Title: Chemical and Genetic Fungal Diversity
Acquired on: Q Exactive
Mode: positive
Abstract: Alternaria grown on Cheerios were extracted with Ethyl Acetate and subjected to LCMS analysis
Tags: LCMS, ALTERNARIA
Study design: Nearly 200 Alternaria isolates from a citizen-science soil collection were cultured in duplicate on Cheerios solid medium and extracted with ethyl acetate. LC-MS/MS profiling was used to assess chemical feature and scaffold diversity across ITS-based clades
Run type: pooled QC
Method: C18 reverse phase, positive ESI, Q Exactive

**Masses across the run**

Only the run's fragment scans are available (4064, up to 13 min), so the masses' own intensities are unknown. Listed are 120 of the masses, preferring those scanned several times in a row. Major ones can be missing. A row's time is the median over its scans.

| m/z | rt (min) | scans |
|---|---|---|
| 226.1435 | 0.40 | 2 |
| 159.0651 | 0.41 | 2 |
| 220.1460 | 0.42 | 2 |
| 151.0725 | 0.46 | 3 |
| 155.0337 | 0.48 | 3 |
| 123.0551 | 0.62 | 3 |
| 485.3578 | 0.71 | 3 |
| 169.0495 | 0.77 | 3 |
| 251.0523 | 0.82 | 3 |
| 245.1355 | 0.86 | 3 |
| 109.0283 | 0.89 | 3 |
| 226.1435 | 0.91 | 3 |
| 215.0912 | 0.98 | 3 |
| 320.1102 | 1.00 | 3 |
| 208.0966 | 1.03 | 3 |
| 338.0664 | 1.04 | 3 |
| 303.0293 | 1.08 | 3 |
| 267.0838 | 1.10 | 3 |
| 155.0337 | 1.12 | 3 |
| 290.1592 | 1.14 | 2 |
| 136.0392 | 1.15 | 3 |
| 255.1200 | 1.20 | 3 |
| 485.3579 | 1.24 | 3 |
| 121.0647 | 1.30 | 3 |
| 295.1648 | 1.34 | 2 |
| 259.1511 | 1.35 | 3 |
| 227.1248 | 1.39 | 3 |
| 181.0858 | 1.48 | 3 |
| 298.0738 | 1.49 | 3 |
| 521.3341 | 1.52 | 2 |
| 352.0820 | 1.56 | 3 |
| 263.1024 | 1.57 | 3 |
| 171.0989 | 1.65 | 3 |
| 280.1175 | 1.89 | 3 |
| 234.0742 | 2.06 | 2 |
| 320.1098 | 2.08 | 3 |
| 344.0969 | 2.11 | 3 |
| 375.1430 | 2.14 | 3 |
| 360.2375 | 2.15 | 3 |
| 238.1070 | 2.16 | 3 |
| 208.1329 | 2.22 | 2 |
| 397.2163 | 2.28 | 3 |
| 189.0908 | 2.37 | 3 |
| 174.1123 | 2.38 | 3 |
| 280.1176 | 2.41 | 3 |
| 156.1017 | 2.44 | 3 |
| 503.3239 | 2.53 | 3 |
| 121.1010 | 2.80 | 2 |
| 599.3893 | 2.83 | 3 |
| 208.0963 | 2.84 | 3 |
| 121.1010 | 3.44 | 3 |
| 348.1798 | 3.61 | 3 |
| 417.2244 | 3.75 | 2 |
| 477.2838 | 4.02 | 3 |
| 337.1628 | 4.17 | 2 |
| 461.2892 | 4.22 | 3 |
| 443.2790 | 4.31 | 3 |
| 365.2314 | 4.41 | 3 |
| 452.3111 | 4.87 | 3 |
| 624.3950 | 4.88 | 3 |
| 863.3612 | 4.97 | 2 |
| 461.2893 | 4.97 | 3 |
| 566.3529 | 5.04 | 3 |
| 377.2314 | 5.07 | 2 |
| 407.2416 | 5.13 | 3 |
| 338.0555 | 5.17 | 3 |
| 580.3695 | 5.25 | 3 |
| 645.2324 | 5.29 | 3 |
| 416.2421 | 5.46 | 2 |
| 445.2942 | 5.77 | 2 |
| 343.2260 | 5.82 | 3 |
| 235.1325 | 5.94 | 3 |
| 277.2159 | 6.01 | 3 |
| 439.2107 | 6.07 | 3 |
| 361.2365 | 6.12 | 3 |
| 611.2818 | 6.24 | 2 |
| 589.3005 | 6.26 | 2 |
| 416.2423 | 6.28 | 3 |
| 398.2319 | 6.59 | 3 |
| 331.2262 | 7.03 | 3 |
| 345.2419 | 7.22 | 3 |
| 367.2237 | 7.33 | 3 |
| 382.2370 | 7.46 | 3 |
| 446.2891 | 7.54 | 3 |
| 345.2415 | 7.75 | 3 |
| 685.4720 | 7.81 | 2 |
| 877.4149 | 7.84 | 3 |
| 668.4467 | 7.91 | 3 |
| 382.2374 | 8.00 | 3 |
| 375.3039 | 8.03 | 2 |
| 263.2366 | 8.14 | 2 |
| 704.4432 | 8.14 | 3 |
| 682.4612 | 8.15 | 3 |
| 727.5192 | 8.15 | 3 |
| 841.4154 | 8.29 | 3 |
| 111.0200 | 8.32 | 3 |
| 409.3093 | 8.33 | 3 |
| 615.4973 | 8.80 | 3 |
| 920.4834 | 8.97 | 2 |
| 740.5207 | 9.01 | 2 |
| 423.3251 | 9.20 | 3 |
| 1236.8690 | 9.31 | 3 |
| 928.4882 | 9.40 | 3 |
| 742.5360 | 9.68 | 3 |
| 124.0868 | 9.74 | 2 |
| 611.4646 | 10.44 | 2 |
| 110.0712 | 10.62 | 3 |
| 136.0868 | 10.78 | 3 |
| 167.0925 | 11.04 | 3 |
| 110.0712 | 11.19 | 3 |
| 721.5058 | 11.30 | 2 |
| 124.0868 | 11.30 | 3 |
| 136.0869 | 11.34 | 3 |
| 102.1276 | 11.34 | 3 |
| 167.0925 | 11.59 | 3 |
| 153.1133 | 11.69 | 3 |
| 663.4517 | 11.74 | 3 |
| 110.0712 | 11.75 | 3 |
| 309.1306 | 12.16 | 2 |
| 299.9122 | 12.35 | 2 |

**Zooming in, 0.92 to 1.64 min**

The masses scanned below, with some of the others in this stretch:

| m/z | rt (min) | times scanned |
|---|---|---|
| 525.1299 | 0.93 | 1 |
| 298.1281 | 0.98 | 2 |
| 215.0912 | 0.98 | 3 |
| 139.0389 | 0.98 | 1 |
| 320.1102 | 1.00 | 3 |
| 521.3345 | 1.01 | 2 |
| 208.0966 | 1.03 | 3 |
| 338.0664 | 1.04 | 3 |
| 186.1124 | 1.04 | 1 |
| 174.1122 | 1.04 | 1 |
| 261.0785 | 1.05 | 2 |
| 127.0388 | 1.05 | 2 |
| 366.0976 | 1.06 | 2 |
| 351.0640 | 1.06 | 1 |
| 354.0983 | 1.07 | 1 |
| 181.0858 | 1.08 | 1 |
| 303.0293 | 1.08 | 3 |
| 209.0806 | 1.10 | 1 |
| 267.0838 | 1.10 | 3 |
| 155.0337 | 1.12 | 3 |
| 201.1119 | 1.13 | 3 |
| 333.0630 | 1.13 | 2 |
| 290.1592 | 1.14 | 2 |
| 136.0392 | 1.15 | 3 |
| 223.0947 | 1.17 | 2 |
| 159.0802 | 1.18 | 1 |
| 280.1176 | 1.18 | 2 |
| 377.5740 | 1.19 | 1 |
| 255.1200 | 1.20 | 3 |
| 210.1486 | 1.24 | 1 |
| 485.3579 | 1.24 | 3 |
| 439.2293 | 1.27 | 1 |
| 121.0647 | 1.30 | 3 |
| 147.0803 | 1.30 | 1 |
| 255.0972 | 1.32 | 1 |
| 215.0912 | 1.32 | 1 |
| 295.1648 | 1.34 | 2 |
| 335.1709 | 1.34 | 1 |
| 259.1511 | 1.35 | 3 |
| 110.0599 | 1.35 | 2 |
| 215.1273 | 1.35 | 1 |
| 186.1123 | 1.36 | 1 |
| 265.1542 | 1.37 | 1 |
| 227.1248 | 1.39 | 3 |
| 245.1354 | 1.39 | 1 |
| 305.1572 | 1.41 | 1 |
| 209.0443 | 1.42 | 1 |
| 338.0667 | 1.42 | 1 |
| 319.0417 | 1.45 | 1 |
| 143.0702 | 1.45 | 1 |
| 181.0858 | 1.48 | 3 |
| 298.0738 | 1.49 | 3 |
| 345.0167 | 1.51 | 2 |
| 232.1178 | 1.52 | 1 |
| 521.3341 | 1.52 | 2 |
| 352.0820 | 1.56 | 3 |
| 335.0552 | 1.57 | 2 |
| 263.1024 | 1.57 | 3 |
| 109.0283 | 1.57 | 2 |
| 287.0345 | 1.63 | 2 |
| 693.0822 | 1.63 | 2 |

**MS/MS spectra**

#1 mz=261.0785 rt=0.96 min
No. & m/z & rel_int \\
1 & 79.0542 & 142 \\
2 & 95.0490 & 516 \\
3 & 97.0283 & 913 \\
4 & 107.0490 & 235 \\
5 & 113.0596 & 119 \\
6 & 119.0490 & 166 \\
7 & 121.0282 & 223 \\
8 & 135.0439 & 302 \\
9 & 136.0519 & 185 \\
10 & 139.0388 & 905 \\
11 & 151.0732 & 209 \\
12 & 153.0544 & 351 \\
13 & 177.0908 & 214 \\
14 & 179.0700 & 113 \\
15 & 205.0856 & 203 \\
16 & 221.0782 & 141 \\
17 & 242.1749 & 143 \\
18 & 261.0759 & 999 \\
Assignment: Formula candidates: C11H17O5S+, score 0.85. If right, neutral C11H16O5S, [M+H]+. Under C11H17O5S+: fragment formulas: 179.0700 C10H11O3+, 177.0908 C11H13O2+, 153.0544 C8H9O3+, 139.0388 C7H7O3+, 135.0439 C8H7O2+, 121.0282 C7H5O2+, 119.0490 C8H7O+, 113.0596 C6H9O2+, 107.0490 C7H7O+, 97.0283 C5H5O2+, 95.0490 C6H7O+, 79.0542 C6H7+. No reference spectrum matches.

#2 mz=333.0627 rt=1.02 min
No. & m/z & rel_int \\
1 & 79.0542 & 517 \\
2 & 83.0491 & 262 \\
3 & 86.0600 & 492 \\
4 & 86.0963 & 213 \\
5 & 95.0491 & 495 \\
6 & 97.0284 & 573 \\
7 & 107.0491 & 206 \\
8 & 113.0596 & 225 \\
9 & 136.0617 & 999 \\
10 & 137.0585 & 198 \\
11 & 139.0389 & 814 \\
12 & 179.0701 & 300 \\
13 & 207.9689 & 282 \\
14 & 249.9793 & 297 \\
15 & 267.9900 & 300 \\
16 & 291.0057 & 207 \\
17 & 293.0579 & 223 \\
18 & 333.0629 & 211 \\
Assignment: Fragments with one fitting formula: 139.0389 C7H7O3+, 136.0617 C5H6N5+, 113.0596 C6H9O2+, 107.0491 C7H7O+, 97.0284 C5H5O2+, 95.0491 C6H7O+, 86.0963 C5H12N+, 86.0600 C4H8NO+, 83.0491 C5H7O+, 79.0542 C6H7+. Possible markers: 136.0617 (protonated adenine), 86.0963 (leucine or isoleucine immonium). No confident formula. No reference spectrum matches.

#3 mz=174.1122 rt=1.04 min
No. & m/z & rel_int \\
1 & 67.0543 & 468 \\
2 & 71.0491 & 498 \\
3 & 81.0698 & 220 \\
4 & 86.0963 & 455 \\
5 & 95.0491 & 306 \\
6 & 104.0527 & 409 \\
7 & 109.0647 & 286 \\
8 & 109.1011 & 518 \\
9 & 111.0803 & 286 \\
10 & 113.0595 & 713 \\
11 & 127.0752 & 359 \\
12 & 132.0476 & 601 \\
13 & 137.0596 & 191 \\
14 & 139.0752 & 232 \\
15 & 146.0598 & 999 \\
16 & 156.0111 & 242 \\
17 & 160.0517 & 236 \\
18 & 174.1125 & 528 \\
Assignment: The ion is C8H16NO3+.
Peak formulas, by exact mass: 67.0543: C5H7+; 71.0491: C4H7O+; 81.0698: C6H9+ (C2H7NO3 lost); 86.0963: C5H12N+ (C3H4O3 lost); 95.0491: C6H7O+; 109.0647: C7H9O+; 111.0803: C7H11O+ (CH5NO2 lost); 113.0595: C6H9O2+ (C2H7NO lost); 127.0752: C7H11O2+ (CH5NO lost); 139.0752: C8H11O2+ (H2O + NH3 lost); 174.1125: precursor

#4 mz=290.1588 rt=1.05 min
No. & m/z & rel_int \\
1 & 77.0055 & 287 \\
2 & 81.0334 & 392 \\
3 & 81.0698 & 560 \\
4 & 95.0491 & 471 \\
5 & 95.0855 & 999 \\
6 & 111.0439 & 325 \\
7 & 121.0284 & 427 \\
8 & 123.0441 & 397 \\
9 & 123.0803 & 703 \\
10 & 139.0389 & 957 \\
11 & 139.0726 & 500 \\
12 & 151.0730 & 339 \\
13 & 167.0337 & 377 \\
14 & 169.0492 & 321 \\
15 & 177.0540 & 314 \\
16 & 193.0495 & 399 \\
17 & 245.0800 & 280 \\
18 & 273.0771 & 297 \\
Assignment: Likely formula C13H20O6 ([M+NH4]+, ion C13H24NO6+). A better scan would help confirm this.
Peak formulas, by exact mass: 81.0334: C5H5O+; 81.0698: C6H9+; 95.0491: C6H7O+; 95.0855: C7H11+; 111.0439: C6H7O2+; 121.0284: C7H5O2+; 123.0441: C7H7O2+; 123.0803: C8H11O+; 139.0389: C7H7O3+; 177.0540: C10H9O3+

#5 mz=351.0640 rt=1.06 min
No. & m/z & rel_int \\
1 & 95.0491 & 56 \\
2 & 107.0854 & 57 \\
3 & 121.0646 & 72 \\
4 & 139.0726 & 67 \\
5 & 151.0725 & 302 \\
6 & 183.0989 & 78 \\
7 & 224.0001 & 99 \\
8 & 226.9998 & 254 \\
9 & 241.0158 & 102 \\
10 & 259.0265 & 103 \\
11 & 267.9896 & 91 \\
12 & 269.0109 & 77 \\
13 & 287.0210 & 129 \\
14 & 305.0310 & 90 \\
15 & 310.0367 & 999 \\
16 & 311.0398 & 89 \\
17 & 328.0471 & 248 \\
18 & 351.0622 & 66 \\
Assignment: Likely iron adduct ion: FeC14H19N2O5+.

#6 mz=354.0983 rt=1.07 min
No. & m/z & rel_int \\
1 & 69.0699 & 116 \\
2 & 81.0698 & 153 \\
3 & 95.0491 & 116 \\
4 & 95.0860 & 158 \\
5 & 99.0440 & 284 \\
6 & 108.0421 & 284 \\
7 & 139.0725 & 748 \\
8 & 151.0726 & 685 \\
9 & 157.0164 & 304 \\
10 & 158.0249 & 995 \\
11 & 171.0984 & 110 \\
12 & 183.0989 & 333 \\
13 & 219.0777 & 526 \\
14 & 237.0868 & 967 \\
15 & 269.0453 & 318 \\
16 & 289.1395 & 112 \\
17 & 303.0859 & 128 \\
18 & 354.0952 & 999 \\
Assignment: Fragments with one fitting formula: 99.0440 C5H7O2+, 95.0491 C6H7O+, 81.0698 C6H9+, 69.0699 C5H9+. No confident formula. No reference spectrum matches.

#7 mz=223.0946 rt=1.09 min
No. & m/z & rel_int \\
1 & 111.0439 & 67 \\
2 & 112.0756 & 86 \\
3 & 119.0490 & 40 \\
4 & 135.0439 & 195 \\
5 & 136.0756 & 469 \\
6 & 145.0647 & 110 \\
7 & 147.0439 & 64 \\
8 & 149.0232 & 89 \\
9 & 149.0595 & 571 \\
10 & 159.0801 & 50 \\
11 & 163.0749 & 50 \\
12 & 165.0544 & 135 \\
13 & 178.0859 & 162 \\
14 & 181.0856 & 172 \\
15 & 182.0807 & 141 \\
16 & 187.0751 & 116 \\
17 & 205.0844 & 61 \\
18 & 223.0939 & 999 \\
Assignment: Ion formula probably C10H16NaO4+. Another ion of the same compound would help confirm this.

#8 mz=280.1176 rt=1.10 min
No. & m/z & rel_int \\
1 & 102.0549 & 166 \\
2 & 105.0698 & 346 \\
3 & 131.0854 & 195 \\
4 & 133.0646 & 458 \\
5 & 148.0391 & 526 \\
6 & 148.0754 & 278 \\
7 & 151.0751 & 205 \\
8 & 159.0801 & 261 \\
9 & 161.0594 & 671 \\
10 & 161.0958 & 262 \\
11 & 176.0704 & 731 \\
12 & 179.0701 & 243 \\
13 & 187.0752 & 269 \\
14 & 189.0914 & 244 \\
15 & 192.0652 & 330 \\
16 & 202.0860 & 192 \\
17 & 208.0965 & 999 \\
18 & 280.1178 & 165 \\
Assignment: The ion is C14H18NO5+.
Structure candidates, most likely first: 0.32 C=C1C(O)C2(C(=O)N1OC)C(=CCC)C=CC(=O)C2O as [M+H]+; 0.08 CCC=C1C=CC(=O)C(O)C12C(=O)N(OC)C1(C)OC21 as [M+H]+; 0.04 CC=CC1C=CC(=O)C(O)C12C(=O)N(OC)C(C)(O)C2O as [M+H-H2O]+; 0.56 other
Peak formulas, by exact mass: 102.0549: C4H8NO2+; 105.0698: C8H9+; 131.0854: C10H11+; 133.0646: C9H9O+; 148.0391: C8H6NO2+; 148.0754: C9H10NO+; 151.0751: C9H11O2+; 159.0801: C11H11O+; 161.0594: C10H9O2+; 161.0958: C11H13O+; 176.0704: C10H10NO2+; 179.0701: C10H11O3+; 187.0752: C12H11O2+ (C2H7NO3 lost); 189.0914: C12H13O2+ (C2H5NO3 lost); 192.0652: C10H10NO3+ (C4H8O2 lost); 202.0860: C12H12NO2+ (C2H6O3 lost); 208.0965: C11H14NO3+ (C3H4O2 lost); 280.1178: precursor

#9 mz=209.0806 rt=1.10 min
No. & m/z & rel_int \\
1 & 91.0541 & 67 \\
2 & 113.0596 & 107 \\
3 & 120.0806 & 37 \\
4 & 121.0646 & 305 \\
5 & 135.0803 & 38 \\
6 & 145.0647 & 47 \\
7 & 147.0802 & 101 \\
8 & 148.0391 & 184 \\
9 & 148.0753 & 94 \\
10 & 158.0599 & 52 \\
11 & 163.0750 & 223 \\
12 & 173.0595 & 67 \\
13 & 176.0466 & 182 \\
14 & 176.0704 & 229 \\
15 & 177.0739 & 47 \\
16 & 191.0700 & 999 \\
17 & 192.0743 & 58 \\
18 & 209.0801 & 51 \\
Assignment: The ion is C11H13O4+. Possibly formed in the source.
Peak formulas, by exact mass: 91.0541: C7H7+; 113.0596: C6H9O2+ (C5H4O2 lost); 121.0646: C8H9O+ (C3H4O3 lost); 145.0647: C10H9O+ (CH2O2 + H2O lost); 147.0802: C10H11O+ (CH2O3 lost); 163.0750: C10H11O2+ (CH2O2 lost); 173.0595: C11H9O2+ (2 H2O lost); 176.0466: C10H8O3+•; 191.0700: C11H11O3+ (H2O lost); 209.0801: precursor

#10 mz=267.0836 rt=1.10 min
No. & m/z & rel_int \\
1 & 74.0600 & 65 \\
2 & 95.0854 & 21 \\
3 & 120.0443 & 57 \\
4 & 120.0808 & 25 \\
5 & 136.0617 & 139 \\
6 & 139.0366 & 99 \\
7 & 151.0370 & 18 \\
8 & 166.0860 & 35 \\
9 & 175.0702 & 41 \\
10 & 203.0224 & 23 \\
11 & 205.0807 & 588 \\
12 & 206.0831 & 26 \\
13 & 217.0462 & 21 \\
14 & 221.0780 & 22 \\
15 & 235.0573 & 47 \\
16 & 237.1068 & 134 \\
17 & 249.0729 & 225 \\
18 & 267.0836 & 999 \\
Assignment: Likely formula C11H16O6 ([M+Na]+, ion C11H16NaO6+).

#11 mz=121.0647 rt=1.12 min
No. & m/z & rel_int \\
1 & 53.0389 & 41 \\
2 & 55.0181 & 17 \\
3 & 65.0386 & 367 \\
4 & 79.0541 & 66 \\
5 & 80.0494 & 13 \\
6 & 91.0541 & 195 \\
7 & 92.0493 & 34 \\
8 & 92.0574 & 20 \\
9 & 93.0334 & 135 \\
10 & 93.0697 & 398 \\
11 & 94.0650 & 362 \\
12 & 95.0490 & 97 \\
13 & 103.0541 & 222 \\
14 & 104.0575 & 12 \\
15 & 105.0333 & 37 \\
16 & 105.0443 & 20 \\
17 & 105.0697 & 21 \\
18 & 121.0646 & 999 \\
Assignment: The ion is C8H9O+.
Peak formulas, by exact mass: 53.0389: C4H5+ (C4H4O lost); 55.0181: C3H3O+ (C5H6 lost); 65.0386: C5H5+ (C3H4O lost); 79.0541: C6H7+ (C2H2O lost); 91.0541: C7H7+ (CH2O lost); 93.0334: C6H5O+ (C2H4 lost); 93.0697: C7H9+ (CO lost); 95.0490: C6H7O+ (C2H2 lost); 103.0541: C8H7+ (H2O lost); 105.0333: C7H5O+ (CH4 lost); 121.0646: precursor

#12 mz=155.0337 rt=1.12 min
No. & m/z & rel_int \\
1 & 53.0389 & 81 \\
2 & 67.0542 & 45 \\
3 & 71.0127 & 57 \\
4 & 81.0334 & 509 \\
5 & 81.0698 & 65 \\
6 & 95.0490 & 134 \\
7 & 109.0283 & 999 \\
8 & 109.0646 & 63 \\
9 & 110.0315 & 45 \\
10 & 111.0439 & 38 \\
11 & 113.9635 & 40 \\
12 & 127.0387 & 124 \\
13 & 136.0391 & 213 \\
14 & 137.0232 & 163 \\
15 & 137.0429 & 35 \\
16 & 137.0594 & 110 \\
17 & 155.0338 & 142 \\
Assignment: The ion is C7H7O4+.
Peak formulas, by exact mass: 53.0389: C4H5+; 67.0542: C5H7+ (C2O4 lost); 71.0127: C3H3O2+ (C4H4O2 lost); 81.0334: C5H5O+ (C2H2O3 lost); 109.0283: C6H5O2+ (CH2O2 lost); 127.0387: C6H7O3+ (CO lost); 137.0232: C7H5O3+ (H2O lost); 155.0338: precursor

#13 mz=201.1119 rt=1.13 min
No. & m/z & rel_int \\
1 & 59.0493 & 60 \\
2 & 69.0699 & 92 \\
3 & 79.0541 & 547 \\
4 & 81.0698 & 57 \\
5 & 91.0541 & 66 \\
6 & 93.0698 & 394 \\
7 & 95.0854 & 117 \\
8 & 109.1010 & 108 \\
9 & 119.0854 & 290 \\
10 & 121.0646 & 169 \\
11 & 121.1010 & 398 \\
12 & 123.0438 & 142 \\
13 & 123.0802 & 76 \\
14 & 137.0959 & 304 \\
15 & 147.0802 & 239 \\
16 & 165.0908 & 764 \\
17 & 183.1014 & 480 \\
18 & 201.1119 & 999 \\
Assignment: The ion is C10H17O4+.
Peak formulas, by exact mass: 59.0493: C3H7O+; 69.0699: C5H9+; 79.0541: C6H7+; 81.0698: C6H9+; 91.0541: C7H7+; 93.0698: C7H9+; 95.0854: C7H11+; 109.1010: C8H13+ (C2H4O4 lost); 119.0854: C9H11+; 121.0646: C8H9O+; 121.1010: C9H13+ (CH4O4 lost); 123.0438: C7H7O2+; 123.0802: C8H11O+ (C2H6O3 lost); 137.0959: C9H13O+ (CH2O2 + H2O lost); 147.0802: C10H11O+ (3 H2O lost); 165.0908: C10H13O2+ (2 H2O lost); 183.1014: C10H15O3+ (H2O lost); 201.1119: precursor

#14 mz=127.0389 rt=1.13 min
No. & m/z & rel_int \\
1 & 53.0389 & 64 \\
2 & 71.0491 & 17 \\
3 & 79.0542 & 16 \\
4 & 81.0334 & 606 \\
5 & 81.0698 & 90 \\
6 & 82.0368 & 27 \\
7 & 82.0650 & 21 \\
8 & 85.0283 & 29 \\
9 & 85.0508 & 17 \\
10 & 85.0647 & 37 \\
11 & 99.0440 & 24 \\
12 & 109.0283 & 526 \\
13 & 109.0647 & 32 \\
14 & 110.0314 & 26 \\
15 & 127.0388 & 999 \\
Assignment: The ion is C6H7O3+.
Peak formulas, by exact mass: 53.0389: C4H5+ (C2H2O3 lost); 81.0334: C5H5O+ (CH2O2 lost); 85.0283: C4H5O2+ (C2H2O lost); 109.0283: C6H5O2+ (H2O lost); 127.0388: precursor

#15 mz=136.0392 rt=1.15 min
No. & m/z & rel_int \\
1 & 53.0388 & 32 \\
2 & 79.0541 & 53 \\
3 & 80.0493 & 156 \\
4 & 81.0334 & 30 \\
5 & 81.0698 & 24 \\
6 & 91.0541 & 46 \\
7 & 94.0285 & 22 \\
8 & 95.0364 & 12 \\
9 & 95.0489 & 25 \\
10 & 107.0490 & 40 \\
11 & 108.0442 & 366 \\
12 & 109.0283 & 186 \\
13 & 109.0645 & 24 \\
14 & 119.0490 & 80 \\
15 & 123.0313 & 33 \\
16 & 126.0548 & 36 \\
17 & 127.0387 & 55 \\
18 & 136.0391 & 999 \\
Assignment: The ion is C7H6NO2+.
Peak formulas, by exact mass: 53.0388: C4H5+ (C3HNO2 lost); 80.0493: C5H6N+ (C2O2 lost); 81.0334: C5H5O+ (C2HNO lost); 94.0285: C5H4NO+ (C2H2O lost); 108.0442: C6H6NO+ (CO lost); 109.0283: C6H5O2+ (HCN lost); 136.0391: precursor

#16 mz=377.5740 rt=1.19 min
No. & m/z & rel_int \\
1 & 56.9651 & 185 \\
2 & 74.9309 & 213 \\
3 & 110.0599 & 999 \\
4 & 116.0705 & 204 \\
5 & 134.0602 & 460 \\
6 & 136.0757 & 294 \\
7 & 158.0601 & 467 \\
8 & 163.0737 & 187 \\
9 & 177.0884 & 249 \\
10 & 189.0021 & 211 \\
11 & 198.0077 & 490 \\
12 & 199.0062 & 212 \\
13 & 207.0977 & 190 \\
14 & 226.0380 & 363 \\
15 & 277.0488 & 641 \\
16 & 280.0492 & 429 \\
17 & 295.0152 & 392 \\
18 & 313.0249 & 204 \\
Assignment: Fragments with one fitting formula: 136.0757 C8H10NO+, 116.0705 C5H10NO2+, 110.0599 C6H8NO+. Possible markers: 136.0757 (tyrosine immonium). No confident formula. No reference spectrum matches.

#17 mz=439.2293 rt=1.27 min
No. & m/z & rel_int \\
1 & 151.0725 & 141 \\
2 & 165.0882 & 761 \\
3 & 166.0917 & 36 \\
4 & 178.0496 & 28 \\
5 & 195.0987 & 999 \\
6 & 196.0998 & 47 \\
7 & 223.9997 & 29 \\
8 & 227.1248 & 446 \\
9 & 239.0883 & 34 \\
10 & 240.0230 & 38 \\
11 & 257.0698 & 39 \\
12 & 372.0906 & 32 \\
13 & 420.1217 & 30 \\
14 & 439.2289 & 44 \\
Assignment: No confident formula. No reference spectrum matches.

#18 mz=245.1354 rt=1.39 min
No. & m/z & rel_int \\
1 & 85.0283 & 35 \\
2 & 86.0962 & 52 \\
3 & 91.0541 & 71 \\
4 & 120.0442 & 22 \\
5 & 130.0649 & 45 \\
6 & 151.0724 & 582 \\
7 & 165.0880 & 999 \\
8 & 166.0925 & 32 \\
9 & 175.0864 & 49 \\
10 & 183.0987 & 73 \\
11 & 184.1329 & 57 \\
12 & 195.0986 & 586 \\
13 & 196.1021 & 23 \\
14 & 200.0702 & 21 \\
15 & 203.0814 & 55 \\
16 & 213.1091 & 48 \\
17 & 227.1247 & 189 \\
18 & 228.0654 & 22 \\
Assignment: Ion formula probably C8H17N6O3+.
Peak formulas, by exact mass: 86.0962: C5H12N+; 165.0880: C6H9N6+; 183.0987: C6H11N6O+ (C2H6O2 lost); 195.0986: C7H11N6O+; 213.1091: C7H13N6O2+ (CH4O lost); 227.1247: C8H15N6O2+ (H2O lost)

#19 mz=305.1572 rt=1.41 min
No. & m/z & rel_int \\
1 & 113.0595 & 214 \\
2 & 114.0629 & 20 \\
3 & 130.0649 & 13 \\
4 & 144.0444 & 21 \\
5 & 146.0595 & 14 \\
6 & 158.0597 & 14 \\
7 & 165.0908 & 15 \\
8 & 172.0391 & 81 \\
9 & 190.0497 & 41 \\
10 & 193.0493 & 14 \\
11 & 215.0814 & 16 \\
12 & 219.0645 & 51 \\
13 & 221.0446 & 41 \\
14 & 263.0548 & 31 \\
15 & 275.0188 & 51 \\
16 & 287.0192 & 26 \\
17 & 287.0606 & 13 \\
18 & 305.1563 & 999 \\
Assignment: Fragments with one fitting formula: 113.0595 C6H9O2+. No confident formula. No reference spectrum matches.

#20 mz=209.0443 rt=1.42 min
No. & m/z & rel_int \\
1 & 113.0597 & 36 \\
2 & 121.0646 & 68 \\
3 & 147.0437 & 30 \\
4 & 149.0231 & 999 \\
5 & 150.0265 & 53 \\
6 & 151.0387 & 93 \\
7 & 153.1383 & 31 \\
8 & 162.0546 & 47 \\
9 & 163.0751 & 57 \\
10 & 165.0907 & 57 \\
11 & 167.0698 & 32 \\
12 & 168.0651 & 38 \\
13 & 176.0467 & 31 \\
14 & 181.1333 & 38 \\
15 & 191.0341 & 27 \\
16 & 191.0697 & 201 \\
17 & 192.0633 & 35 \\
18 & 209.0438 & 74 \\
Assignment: Likely formula C10H8O5 ([M+H]+, ion C10H9O5+).
Peak formulas, by exact mass: 121.0646: C8H9O+ (C2O4 lost); 149.0231: C8H5O3+ (C2H4O2 lost); 151.0387: C8H7O3+ (C2H2O2 lost); 209.0438: precursor

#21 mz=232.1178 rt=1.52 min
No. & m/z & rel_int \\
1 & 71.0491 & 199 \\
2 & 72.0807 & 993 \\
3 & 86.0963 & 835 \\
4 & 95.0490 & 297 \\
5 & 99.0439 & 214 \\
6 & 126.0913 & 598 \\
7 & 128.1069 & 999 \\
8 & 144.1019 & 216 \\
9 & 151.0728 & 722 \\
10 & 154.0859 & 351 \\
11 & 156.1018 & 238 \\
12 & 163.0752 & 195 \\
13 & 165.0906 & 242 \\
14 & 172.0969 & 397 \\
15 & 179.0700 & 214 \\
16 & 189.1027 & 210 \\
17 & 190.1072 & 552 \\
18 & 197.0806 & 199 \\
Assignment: Ion formula probably C10H18NO5+.
Structure candidates for C10H17NO5 [M+H]+, most likely first: 0.14 2-acetamidooctanedioic acid, CC(=O)NC(CCCCCC(=O)O)C(=O)O; 0.86 other
Peak formulas, by exact mass: 71.0491: C4H7O+; 72.0807: C4H10N+; 86.0963: C5H12N+; 95.0490: C6H7O+; 99.0439: C5H7O2+; 126.0913: C7H12NO+; 128.1069: C7H14NO+; 144.1019: C7H14NO2+ (C3H4O3 lost); 154.0859: C8H12NO2+ (C2H6O3 lost); 156.1018: C8H14NO2+ (C2H4O3 lost); 172.0969: C8H14NO3+ (C2H4O2 lost); 179.0700: C10H11O3+ (2 H2O + NH3 lost); 190.1072: C8H16NO4+ (C2H2O lost); 197.0806: C10H13O4+ (H2O + NH3 lost)

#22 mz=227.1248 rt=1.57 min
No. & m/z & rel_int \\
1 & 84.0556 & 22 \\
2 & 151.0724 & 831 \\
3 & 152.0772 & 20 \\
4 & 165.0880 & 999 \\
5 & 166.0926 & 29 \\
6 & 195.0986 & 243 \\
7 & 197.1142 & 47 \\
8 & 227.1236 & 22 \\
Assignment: Ion formula probably C8H15N6O2+. Another ion of the same compound would help confirm this.
Peak formulas, by exact mass: 165.0880: C6H9N6+ (C2H6O2 lost); 195.0986: C7H11N6O+ (CH4O lost); 197.1142: C7H13N6O+ (CH2O lost); 227.1236: precursor

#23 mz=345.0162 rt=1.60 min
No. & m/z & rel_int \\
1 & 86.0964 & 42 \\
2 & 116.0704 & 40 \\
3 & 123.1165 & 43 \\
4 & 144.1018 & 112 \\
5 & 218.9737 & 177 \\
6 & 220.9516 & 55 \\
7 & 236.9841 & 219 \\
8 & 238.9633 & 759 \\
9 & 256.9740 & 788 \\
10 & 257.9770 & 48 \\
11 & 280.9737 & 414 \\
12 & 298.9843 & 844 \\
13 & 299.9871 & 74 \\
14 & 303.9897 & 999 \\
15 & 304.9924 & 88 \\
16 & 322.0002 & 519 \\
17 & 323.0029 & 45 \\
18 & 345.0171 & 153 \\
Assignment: Likely inorganic or metal-containing ion.

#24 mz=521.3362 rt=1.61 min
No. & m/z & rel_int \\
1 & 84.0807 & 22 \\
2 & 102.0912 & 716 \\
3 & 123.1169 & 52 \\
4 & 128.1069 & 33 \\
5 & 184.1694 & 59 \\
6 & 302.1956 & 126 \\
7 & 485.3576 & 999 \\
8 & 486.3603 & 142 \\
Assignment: Fragments with one fitting formula: 123.1169 C9H15+, 102.0912 C5H12NO+. No confident formula. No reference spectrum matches.

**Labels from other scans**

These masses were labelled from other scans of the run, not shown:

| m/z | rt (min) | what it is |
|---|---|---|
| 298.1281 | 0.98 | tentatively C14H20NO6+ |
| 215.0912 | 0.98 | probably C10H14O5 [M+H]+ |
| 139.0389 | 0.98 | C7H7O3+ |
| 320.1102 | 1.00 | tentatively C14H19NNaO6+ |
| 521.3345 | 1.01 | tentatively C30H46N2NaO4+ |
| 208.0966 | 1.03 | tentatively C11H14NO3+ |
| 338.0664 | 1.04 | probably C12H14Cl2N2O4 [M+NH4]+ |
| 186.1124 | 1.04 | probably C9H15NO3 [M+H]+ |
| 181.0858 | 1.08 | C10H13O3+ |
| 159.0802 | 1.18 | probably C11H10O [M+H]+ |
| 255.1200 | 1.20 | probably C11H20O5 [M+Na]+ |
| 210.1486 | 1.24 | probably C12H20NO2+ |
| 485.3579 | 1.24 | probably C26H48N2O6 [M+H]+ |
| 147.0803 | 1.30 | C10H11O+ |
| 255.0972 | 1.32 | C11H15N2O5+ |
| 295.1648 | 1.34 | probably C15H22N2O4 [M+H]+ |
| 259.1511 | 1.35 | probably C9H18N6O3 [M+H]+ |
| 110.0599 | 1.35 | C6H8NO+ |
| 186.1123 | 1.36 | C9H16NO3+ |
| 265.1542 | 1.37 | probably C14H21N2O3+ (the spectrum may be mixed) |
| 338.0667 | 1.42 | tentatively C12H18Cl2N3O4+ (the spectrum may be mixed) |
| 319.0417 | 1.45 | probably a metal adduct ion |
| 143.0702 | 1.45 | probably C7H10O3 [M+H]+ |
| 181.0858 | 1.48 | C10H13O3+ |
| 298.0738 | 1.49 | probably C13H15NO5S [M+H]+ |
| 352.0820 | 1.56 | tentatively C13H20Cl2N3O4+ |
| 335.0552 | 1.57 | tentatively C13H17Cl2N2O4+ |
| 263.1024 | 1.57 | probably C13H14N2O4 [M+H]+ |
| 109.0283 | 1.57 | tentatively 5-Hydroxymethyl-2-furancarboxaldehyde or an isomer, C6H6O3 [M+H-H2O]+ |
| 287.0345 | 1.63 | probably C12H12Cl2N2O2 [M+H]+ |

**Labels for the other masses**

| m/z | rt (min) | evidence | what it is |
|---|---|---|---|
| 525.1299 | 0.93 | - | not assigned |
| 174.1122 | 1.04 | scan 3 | C8H16NO3+ |
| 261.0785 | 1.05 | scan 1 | not assigned |
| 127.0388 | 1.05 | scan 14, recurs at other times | C6H7O3+ (perhaps background, or a peak's tail) |
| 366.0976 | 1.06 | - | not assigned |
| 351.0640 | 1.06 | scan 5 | probably an iron adduct ion |
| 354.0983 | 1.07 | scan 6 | not assigned |
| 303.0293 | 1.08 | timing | probably [M+H-H2O]+ of the molecule that gives 338.0664 (C12H14Cl2N2O4) |
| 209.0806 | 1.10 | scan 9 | C11H13O4+ |
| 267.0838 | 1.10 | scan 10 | probably C11H16O6 [M+Na]+ |
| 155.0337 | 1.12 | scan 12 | C7H7O4+ |
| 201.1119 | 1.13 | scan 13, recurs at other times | C10H17O4+ (perhaps background, or a peak's tail) |
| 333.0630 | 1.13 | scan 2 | not assigned |
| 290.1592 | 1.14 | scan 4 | probably C13H20O6 [M+NH4]+ |
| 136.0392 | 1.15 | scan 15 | C7H6NO2+ |
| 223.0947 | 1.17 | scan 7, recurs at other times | tentatively C10H16NaO4+ (perhaps background, or a peak's tail) |
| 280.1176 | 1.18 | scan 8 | C14H18NO5+ |
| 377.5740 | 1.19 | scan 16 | not assigned |
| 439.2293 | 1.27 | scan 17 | not assigned |
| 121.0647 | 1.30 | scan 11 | C8H9O+ |
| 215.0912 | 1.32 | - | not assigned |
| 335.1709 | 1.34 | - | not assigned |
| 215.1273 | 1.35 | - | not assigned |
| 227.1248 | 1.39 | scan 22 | tentatively C8H15N6O2+ |
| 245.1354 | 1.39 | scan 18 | tentatively C8H17N6O3+ |
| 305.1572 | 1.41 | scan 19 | not assigned |
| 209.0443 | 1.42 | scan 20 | probably C10H8O5 [M+H]+ |
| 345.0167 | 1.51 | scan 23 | probably an inorganic or metal-containing ion |
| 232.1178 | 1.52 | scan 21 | tentatively C10H18NO5+ |
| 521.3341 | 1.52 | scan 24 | not assigned |
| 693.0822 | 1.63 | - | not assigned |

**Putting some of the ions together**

- At 1.04 min, 2 masses probably come from one molecule, C12H14Cl2N2O4: 338.0664 [M+NH4]+ and 303.0293 [M+H-H2O]+.